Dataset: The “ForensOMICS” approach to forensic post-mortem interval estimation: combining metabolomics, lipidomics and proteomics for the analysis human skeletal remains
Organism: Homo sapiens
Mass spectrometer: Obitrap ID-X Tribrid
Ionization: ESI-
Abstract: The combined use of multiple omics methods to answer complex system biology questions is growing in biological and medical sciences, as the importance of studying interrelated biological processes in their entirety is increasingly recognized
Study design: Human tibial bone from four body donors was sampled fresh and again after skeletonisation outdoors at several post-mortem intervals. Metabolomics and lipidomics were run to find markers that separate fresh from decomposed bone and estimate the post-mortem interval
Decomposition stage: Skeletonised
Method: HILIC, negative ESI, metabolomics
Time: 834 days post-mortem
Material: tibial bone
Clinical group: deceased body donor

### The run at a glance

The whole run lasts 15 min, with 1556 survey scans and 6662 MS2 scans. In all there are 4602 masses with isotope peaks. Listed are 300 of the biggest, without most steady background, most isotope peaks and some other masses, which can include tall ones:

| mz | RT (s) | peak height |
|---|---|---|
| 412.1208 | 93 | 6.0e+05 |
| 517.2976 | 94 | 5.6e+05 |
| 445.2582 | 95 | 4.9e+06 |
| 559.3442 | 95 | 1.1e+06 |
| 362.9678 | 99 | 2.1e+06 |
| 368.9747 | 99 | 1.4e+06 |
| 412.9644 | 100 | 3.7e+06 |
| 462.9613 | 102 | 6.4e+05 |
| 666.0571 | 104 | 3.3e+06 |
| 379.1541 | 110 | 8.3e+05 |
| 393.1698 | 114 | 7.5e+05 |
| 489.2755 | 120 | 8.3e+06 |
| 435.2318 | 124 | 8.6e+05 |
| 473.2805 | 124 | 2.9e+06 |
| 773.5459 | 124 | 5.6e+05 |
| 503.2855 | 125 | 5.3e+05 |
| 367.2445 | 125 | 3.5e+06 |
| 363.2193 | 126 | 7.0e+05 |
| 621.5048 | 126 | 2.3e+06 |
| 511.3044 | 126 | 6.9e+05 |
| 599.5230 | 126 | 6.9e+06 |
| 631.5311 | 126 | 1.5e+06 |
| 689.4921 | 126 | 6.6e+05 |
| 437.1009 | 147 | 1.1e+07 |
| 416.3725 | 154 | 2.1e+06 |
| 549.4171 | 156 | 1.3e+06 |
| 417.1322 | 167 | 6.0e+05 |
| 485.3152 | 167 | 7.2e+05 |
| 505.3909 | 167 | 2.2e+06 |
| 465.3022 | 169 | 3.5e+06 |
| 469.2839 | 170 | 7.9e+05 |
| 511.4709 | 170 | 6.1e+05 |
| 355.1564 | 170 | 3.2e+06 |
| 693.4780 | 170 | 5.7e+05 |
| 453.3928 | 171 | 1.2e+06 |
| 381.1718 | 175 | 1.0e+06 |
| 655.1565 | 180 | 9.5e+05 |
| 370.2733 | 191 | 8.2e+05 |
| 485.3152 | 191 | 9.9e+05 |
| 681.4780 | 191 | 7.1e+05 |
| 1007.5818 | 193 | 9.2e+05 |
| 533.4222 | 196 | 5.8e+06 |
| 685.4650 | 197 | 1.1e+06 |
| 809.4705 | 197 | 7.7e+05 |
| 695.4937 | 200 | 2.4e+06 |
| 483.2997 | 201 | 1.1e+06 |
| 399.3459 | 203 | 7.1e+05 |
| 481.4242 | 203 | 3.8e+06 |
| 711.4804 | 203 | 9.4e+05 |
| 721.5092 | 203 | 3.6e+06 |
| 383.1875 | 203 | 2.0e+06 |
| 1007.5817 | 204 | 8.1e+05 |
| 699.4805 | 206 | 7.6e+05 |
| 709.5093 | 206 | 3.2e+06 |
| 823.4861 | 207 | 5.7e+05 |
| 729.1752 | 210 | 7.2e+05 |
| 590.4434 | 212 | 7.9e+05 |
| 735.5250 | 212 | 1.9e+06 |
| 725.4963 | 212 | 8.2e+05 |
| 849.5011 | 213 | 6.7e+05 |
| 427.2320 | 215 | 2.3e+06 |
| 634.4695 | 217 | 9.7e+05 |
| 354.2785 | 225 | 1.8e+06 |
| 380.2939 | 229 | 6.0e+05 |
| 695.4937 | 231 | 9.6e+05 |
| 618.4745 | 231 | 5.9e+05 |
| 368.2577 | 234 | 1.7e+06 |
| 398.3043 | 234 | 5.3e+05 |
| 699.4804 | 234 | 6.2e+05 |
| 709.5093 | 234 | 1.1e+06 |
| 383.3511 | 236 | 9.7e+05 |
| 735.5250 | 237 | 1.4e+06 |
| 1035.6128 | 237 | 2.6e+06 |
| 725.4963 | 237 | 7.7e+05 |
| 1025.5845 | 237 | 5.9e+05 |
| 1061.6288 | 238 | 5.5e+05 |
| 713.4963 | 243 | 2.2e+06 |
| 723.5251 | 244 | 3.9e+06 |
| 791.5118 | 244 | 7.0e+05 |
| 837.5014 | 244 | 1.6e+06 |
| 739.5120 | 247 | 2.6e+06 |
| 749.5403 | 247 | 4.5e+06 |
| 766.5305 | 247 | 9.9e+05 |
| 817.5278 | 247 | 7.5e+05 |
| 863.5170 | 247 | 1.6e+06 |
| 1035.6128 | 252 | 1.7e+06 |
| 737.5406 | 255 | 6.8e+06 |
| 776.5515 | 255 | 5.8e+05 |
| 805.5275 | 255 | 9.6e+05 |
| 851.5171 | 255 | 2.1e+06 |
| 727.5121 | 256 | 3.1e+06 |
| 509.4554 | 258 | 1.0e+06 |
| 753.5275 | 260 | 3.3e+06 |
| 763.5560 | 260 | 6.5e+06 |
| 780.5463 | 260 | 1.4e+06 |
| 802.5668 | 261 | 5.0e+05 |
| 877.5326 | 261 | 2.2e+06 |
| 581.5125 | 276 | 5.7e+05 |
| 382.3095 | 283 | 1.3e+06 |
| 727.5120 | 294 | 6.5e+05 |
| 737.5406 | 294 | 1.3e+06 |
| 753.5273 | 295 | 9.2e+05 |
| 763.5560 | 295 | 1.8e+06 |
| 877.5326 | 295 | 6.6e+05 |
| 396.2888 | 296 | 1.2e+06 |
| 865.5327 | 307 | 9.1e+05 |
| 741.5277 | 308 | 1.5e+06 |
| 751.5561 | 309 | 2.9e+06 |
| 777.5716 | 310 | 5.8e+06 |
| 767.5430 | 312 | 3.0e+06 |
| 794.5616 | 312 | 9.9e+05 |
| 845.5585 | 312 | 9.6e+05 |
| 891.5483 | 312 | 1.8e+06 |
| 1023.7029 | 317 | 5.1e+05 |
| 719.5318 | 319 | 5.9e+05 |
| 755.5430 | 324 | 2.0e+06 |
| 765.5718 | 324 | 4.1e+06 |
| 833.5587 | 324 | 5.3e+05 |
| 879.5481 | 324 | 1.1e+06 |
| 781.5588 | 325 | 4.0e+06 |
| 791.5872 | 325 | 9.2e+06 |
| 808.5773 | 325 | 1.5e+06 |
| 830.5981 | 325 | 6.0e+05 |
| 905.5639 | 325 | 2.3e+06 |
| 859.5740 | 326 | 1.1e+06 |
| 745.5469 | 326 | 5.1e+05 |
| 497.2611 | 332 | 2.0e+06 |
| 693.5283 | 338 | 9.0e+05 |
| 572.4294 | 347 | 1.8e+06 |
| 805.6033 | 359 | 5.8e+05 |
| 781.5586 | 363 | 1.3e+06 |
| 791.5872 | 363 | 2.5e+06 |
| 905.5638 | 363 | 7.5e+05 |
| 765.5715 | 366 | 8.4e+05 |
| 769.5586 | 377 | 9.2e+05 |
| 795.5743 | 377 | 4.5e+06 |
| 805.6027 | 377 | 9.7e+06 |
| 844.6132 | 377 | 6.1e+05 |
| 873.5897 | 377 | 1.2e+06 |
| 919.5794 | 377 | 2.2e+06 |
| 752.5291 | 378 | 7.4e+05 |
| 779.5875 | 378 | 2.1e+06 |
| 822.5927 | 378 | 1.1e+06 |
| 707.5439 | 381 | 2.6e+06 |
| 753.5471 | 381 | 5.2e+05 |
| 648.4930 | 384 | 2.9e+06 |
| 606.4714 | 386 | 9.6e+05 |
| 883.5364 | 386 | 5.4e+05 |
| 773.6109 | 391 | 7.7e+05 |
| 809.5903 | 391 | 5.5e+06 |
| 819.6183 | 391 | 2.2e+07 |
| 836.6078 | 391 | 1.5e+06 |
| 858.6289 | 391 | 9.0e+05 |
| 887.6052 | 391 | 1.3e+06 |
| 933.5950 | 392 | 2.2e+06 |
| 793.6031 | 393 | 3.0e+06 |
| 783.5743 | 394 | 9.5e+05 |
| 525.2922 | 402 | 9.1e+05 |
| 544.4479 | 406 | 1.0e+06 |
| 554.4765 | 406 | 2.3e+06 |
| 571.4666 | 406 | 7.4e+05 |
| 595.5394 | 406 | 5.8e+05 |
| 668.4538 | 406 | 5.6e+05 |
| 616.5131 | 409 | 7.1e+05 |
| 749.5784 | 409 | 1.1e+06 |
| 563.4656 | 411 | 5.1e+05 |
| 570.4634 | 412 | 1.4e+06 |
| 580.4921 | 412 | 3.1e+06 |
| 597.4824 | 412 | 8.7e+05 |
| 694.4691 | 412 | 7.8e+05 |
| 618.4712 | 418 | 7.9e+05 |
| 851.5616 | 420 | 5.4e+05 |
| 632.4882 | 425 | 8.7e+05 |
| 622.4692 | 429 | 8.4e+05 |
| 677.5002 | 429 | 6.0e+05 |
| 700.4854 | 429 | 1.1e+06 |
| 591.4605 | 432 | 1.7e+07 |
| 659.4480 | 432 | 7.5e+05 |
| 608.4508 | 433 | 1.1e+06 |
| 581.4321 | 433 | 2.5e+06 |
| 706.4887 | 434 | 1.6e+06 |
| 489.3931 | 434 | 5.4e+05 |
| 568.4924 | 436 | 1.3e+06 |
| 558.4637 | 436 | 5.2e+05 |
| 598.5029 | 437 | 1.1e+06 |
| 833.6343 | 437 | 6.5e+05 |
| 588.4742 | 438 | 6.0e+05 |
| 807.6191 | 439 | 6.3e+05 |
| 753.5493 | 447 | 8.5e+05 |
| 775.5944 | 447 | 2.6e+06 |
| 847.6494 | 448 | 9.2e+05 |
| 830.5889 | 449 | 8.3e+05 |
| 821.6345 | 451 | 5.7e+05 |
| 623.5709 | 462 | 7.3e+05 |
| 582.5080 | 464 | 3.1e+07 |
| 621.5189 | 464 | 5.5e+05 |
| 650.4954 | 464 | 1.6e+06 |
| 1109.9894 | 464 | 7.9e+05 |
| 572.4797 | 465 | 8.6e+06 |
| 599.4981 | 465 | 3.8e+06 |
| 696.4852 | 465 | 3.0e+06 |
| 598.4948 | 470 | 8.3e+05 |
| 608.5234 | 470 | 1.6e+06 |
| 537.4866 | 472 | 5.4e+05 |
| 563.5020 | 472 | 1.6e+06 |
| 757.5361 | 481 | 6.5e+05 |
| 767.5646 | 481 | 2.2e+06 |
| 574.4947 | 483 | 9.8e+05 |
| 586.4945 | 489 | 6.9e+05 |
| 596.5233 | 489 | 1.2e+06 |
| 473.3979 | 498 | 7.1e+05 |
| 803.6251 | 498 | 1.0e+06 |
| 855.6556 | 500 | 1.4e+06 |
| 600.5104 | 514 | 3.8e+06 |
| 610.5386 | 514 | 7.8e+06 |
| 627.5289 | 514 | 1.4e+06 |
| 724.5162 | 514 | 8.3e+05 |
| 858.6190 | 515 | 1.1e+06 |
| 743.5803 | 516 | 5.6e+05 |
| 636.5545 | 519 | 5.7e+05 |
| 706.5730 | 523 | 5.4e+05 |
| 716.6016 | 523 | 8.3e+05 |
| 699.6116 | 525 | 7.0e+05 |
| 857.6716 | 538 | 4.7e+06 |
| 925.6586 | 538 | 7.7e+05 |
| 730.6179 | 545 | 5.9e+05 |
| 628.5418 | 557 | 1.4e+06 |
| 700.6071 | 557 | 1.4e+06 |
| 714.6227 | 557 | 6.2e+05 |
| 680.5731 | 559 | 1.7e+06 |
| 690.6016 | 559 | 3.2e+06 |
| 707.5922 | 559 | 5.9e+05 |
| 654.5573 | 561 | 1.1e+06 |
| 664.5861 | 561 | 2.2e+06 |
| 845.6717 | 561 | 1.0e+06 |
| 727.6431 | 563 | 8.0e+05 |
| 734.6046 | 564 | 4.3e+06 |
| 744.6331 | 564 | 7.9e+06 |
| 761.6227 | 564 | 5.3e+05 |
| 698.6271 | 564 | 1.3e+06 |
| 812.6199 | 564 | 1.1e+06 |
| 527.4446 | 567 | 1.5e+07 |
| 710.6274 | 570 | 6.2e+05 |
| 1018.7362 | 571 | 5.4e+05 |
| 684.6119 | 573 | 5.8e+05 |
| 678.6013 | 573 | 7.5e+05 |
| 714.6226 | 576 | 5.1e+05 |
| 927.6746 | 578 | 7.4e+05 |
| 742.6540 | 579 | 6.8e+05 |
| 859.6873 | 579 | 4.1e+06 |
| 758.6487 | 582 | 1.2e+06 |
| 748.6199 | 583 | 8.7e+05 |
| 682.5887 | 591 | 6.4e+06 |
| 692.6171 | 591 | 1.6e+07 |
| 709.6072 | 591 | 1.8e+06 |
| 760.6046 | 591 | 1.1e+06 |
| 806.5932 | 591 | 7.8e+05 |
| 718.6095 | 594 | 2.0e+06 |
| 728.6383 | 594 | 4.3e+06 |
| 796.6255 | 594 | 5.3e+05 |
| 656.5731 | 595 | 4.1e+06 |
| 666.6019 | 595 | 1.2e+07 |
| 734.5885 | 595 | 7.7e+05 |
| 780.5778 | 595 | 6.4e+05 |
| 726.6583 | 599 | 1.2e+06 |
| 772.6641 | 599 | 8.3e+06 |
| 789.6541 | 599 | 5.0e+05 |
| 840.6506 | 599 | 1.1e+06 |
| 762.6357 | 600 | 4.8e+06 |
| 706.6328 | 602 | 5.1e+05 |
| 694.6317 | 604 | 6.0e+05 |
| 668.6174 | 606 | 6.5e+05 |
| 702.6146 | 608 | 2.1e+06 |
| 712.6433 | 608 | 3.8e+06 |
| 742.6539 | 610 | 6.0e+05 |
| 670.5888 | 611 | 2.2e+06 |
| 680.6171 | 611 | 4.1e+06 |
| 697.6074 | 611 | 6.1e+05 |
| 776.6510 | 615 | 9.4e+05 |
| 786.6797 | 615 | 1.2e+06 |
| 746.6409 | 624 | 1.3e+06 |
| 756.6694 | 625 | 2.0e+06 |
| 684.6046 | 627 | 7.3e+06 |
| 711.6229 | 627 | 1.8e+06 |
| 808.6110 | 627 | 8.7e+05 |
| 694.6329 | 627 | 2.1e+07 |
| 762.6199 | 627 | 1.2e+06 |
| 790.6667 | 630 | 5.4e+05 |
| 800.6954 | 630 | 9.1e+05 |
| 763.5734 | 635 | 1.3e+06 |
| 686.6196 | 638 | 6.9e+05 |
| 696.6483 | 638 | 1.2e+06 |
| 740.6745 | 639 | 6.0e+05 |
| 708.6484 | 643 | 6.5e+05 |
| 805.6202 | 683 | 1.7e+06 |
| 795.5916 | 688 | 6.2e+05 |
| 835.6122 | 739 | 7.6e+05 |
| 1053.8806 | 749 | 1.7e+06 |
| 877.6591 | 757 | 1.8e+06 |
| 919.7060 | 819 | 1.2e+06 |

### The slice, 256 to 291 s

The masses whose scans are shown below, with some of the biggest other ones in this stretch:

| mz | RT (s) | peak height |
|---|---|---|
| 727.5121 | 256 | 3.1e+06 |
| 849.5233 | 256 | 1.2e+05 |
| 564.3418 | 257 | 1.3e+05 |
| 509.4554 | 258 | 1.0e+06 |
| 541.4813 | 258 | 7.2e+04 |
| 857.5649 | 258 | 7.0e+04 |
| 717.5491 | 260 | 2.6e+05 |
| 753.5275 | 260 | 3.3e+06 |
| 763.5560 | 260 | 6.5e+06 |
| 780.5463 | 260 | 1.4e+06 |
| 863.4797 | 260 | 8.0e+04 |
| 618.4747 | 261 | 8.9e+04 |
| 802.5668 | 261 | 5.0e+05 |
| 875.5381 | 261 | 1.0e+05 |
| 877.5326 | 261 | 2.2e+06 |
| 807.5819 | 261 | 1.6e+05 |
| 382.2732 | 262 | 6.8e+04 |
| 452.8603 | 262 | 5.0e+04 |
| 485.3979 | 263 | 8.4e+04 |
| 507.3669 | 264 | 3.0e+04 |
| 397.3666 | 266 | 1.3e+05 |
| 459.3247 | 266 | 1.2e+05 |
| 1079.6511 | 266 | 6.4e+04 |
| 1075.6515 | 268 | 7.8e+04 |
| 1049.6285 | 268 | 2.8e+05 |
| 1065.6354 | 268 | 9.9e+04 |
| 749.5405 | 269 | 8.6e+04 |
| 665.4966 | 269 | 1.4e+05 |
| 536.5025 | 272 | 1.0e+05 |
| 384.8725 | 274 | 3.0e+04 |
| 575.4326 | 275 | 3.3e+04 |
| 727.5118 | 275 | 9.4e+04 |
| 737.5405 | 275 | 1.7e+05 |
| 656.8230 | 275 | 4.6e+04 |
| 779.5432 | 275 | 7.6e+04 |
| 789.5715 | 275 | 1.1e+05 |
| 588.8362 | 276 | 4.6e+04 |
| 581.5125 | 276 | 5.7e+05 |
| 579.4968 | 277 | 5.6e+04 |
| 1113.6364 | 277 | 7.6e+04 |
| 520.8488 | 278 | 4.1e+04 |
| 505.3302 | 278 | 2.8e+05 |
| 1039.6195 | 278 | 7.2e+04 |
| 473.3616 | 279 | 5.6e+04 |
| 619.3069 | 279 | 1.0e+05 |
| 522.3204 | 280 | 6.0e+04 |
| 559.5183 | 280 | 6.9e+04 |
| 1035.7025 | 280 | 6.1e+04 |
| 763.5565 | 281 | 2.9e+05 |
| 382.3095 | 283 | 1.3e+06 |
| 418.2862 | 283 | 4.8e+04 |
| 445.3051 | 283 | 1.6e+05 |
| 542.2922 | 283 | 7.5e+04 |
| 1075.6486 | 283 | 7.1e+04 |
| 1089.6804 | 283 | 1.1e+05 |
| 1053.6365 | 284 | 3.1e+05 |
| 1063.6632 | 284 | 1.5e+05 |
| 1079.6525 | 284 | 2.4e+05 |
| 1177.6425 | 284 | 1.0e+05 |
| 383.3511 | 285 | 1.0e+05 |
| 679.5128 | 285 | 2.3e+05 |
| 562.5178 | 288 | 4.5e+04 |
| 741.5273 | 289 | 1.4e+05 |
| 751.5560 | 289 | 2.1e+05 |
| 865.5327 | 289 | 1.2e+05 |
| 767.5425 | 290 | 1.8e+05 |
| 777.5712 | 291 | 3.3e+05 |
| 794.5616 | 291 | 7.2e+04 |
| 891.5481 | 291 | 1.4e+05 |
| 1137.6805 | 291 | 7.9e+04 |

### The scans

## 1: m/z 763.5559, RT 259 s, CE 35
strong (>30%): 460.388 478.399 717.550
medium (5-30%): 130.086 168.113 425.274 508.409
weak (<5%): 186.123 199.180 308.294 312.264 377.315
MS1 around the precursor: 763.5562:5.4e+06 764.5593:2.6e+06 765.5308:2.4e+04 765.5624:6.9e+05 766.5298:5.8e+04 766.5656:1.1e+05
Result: Best ion formula, uncertain: C42H75N4O8-.
Annotated peaks:
130.086 C6H12NO2-
168.113 C8H14N3O-
186.123 C8H16N3O2-
425.274 C21H37N4O5-
460.388 C28H50N3O2-
717.550 C41H73N4O6- (loss of CH2O2)

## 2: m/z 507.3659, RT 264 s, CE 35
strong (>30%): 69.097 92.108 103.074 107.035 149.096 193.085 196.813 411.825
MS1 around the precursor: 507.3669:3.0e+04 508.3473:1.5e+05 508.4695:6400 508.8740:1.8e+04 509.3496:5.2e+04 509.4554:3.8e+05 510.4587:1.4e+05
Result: Ion formula C30H51O6-; adduct and structure open. A better scan would help confirm this. Much of the strong signal is not assigned to this ion.

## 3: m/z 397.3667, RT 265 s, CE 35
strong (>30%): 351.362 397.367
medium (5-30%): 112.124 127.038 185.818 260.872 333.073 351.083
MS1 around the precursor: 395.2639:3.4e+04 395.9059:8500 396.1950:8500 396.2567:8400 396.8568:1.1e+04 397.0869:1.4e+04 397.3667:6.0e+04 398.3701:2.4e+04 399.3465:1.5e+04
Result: Best ion formula, uncertain: C25H49O3-.

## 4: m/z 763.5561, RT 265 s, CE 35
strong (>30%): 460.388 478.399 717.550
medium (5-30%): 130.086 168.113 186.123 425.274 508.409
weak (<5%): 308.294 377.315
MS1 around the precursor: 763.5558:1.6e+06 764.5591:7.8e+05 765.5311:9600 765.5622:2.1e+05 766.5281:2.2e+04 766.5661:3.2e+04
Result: Best ion formula, uncertain: C42H75N4O8-.
Annotated peaks:
130.086 C6H12NO2-
168.113 C8H14N3O-
186.123 C8H16N3O2-
425.274 C21H37N4O5-
460.388 C28H50N3O2-
478.399 C28H52N3O3-
717.550 C41H73N4O6- (loss of CH2O2)

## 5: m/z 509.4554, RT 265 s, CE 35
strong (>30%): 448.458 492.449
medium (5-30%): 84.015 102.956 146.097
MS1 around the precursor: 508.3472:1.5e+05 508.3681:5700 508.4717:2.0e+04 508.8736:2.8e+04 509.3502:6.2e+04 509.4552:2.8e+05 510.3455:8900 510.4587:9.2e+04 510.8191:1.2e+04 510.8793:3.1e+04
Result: Ion formula C32H61O4-; adduct and structure open. A better scan would help confirm this. Much of the strong signal is not assigned to this ion.

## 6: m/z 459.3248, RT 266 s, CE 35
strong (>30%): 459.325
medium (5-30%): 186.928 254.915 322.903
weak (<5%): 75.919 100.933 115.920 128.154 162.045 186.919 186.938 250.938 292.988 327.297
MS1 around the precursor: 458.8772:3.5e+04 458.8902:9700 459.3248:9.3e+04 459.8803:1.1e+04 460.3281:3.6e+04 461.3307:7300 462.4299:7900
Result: Best ion formula, uncertain: C32H43O2-. This ion alone may not settle the call.

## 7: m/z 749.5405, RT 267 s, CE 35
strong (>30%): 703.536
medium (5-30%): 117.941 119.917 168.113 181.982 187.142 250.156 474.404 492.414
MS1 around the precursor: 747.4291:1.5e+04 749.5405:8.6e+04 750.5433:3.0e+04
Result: Losses from the precursor: CH2O2 to 703.536.

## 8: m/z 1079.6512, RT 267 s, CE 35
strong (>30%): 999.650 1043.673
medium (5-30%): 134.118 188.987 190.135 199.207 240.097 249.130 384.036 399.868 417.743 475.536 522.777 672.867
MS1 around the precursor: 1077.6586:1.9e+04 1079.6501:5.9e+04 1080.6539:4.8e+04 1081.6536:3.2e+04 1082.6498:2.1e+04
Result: Losses from the precursor: HCl to 1043.673.

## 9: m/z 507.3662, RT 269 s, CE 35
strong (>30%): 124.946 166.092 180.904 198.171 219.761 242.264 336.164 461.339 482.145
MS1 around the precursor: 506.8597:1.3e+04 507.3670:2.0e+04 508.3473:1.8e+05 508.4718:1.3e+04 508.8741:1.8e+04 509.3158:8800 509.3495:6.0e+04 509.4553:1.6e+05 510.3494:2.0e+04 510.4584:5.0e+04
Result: Ion formula C30H51O6-; adduct and structure open. A better scan would help confirm this. Much of the strong signal is not assigned to this ion.

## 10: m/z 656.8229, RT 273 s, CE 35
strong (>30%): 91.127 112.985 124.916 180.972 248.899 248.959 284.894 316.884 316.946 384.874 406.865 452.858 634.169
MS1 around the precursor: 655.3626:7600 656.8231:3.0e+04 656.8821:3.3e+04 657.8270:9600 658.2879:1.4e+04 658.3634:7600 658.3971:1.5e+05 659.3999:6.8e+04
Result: Reads as inorganic or metal-containing ion. The spectrum may be mixed.

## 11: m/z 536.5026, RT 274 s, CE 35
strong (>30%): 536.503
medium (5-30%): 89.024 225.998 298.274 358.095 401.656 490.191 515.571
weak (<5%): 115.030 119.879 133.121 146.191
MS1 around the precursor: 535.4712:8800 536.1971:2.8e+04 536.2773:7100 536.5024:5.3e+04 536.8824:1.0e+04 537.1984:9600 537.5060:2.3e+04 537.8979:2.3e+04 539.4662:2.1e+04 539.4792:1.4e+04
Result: Ion C34H66NO3-, likely [M-H]- of C34H67NO3; structure open.

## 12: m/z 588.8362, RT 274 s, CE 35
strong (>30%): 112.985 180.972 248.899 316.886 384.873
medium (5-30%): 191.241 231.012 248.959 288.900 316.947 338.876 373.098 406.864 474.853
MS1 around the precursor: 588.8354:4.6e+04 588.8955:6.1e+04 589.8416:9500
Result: Reads as inorganic or metal-containing ion. The spectrum may be mixed.

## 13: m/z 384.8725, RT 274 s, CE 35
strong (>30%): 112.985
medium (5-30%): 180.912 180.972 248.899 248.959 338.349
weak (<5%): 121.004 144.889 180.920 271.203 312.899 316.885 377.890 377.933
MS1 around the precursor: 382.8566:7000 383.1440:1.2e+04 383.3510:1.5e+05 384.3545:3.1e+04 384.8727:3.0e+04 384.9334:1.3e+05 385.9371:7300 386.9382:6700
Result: Reads as inorganic or metal-containing ion. The spectrum may be mixed.

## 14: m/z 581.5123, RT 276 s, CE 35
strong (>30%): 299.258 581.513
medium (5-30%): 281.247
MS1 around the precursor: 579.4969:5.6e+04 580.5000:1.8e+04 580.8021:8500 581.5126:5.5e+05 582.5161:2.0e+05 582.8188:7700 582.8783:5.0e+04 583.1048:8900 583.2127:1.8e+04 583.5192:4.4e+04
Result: Best ion formula, uncertain: C36H69O5-. Class: Fatty Acyls.
Annotated peaks:
281.247 C18H33O2-
299.258 C18H35O3-
581.513 C36H69O5- (precursor)

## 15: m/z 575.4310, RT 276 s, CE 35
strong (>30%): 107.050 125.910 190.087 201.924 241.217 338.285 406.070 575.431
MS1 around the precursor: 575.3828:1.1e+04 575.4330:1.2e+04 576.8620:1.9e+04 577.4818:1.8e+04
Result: Best ion formula, uncertain: C35H59O6-. A better scan would help confirm this.

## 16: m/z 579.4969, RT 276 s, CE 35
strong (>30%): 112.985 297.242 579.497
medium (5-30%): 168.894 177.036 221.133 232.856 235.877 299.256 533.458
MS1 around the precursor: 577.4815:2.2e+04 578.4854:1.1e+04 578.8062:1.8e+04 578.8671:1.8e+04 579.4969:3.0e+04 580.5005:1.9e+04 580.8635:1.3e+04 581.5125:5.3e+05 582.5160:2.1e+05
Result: Best ion formula, uncertain: C36H67O5-.
Annotated peaks:
221.133 C17H17-
297.242 C18H33O3-
299.256 C18H35O3-
533.458 C34H61O4- (loss of C2H6O)
579.497 C36H67O5- (precursor)

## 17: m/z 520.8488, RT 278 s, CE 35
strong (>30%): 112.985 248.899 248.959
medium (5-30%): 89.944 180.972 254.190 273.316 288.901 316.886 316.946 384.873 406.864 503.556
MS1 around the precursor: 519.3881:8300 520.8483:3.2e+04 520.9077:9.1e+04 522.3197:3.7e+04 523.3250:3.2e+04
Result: Reads as inorganic or metal-containing ion. The spectrum may be mixed.

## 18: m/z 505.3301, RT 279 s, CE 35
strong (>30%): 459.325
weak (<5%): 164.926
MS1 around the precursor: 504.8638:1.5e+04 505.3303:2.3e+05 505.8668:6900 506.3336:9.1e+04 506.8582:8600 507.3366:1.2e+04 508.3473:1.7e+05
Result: Ion formula C33H45O4-; adduct and structure open. A better scan would help confirm this.
Annotated peaks:
459.325 C32H43O2- (loss of CH2O2)

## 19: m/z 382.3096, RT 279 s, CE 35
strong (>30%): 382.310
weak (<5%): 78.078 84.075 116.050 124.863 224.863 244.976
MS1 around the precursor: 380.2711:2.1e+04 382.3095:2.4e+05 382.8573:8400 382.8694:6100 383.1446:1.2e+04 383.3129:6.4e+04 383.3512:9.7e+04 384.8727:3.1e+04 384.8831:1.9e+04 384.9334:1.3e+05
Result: Best ion formula, uncertain: C26H40NO-. A better scan would help confirm this.

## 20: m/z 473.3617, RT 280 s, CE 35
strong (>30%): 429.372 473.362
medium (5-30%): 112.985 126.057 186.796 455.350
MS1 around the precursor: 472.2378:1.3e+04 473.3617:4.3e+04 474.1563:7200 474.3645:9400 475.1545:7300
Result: Best ion formula, uncertain: C30H49O4-.
Annotated peaks:
429.372 C29H49O2- (loss of CO2)
455.350 C30H47O3- (loss of H2O)
473.362 C30H49O4- (precursor)

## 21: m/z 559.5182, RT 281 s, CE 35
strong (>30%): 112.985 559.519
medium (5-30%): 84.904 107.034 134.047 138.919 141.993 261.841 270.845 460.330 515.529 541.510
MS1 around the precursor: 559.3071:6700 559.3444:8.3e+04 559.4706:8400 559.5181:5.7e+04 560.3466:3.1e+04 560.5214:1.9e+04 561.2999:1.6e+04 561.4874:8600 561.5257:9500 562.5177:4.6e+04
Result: Reads as inorganic or metal-containing ion. The spectrum may be mixed.

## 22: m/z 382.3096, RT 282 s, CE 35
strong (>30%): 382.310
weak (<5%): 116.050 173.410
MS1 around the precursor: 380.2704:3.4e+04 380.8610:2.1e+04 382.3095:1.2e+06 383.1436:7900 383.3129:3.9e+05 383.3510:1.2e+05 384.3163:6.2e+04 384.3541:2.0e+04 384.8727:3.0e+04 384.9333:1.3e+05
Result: Best ion formula, uncertain: C26H40NO-. A better scan would help confirm this.
Annotated peaks:
116.050 C8H6N-
382.310 C26H40NO- (precursor)

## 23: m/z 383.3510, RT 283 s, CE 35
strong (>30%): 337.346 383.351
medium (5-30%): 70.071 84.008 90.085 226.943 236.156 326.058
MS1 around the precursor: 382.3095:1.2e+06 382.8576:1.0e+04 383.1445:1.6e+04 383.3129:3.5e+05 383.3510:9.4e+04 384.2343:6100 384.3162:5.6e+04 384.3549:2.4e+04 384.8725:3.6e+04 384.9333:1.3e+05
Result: Best ion formula, uncertain: C24H47O3-. The spectrum may be mixed.
Annotated peaks:
337.346 C23H45O- (loss of CH2O2)
383.351 C24H47O3- (precursor)

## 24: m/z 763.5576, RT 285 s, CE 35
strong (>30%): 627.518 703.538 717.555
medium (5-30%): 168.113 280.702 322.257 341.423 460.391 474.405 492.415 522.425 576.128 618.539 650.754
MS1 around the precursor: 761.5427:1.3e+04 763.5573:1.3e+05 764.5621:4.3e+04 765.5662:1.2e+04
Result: Ion formula C40H80N2O9P-; adduct and structure open.
Annotated peaks:
322.257 C16H36NO5-
460.391 C26H55NO3P-
474.405 C27H57NO3P-
492.415 C27H59NO4P-
522.425 C28H61NO5P-
703.538 C38H76N2O7P- (loss of C2H4O2)
717.555 C39H78N2O7P- (loss of CH2O2)

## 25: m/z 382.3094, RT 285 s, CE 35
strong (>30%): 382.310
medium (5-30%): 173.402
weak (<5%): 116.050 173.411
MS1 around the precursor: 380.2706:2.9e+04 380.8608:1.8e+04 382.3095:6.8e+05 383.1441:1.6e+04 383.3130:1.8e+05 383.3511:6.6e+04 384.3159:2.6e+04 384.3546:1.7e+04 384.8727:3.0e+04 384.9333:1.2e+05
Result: Best ion formula, uncertain: C26H40NO-. A better scan would help confirm this.

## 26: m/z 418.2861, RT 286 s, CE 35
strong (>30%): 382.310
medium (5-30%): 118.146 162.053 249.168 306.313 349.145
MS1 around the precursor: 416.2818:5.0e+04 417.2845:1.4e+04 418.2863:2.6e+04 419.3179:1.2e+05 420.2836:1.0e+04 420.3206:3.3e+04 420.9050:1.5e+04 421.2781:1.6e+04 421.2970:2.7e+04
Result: Appears at about the same time as scan 19, and together they fit one molecule, C26H41NO, as [M-H]- there and [M+Cl]- here. That would make the ion C26H41ClNO-.

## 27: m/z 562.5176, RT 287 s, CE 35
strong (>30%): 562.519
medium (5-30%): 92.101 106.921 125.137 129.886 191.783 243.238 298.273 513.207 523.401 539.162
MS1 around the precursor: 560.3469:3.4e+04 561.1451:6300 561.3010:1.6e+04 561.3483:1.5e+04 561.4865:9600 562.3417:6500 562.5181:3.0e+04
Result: Best ion formula, uncertain: C36H68NO3-. A better scan would help confirm this.

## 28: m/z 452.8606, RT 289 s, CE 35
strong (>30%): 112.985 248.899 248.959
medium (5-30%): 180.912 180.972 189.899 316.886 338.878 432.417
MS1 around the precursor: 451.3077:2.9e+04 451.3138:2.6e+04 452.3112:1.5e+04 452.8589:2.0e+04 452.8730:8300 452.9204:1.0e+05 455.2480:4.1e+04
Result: Reads as inorganic or metal-containing ion. The spectrum may be mixed.

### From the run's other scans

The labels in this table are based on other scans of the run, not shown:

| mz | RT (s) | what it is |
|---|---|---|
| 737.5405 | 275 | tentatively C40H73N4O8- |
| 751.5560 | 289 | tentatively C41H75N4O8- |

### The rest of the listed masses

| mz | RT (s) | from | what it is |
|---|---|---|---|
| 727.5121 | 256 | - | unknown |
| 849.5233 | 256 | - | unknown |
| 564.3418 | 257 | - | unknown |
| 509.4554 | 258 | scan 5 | probably C32H61O4- (the spectrum may be mixed) |
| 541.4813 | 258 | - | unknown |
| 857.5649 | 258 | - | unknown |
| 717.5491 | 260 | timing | probably [M-H]- of the molecule that gives 763.5560 (tentatively C41H74N4O6) |
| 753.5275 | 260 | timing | probably [M+Cl]- of the molecule that gives 763.5560 (tentatively C41H74N4O6) |
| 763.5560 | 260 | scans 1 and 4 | tentatively C42H75N4O8-, which with 717.5491, 753.5275 and 780.5463 fits [M+HCOO]- of C41H74N4O6 |
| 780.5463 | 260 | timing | probably [M+NO3]- of the molecule that gives 763.5560 (tentatively C41H74N4O6) |
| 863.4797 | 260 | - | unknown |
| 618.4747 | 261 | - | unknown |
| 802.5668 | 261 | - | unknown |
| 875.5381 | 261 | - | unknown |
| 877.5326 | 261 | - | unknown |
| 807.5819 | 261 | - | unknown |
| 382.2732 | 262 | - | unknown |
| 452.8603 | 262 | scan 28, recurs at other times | probably an inorganic or metal-containing ion (perhaps background, or a peak's tail) |
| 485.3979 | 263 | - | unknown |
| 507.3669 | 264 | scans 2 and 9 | probably C30H51O6- (the spectrum may be mixed) |
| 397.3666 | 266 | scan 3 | tentatively C25H49O3- |
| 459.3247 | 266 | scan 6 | tentatively C32H43O2- |
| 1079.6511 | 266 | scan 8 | unknown |
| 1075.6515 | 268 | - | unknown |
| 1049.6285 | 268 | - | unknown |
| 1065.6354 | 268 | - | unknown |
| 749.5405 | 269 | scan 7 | unknown |
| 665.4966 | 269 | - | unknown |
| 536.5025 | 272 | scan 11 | probably C34H67NO3 [M-H]- |
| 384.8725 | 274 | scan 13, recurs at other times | probably an inorganic or metal-containing ion (perhaps background, or a peak's tail) |
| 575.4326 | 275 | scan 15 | tentatively C35H59O6- |
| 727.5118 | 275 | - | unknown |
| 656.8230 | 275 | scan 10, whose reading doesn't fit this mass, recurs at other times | unknown (perhaps background, or a peak's tail) |
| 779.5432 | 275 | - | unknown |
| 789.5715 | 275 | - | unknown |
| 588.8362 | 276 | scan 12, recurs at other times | probably an inorganic or metal-containing ion (perhaps background, or a peak's tail) |
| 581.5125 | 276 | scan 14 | tentatively C36H69O5- |
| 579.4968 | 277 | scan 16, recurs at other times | tentatively C36H67O5- (perhaps background, or a peak's tail) |
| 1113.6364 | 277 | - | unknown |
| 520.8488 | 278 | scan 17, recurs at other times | probably an inorganic or metal-containing ion (perhaps background, or a peak's tail) |
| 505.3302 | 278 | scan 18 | probably C33H45O4- |
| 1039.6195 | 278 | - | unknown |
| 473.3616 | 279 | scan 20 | tentatively C30H49O4- |
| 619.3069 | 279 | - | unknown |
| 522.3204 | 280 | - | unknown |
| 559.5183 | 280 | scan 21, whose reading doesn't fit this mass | unknown |
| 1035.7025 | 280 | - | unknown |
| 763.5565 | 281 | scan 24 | C40H80N2O9P- |
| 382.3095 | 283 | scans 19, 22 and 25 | tentatively C26H40NO-, which with 418.2862 and 445.3051 fits [M-H]- of C26H41NO |
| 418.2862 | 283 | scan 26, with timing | probably [M+Cl]- of the molecule that gives 382.3095 (tentatively C26H41NO) |
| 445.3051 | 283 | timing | probably [M+NO3]- of the molecule that gives 382.3095 (tentatively C26H41NO) |
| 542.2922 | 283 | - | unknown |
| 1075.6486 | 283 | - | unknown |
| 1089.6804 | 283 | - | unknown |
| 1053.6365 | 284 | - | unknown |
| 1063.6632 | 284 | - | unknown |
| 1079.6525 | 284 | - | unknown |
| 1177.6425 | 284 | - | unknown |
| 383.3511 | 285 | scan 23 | tentatively C24H47O3- (the spectrum may be mixed) |
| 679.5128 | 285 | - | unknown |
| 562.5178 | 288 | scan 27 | tentatively C36H68NO3- |
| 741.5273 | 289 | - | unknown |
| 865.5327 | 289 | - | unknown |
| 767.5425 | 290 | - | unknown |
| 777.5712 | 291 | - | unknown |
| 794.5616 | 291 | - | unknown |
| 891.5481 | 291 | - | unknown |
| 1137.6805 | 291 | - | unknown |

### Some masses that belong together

- At 260 s, 4 masses probably come from one molecule, C41H74N4O6: 763.5560 [M+HCOO]-, 717.5491 [M-H]-, 753.5275 [M+Cl]- and 780.5463 [M+NO3]-.
- At 283 s, 3 masses probably come from one molecule, C26H41NO: 382.3095 [M-H]-, 418.2862 [M+Cl]- and 445.3051 [M+NO3]-.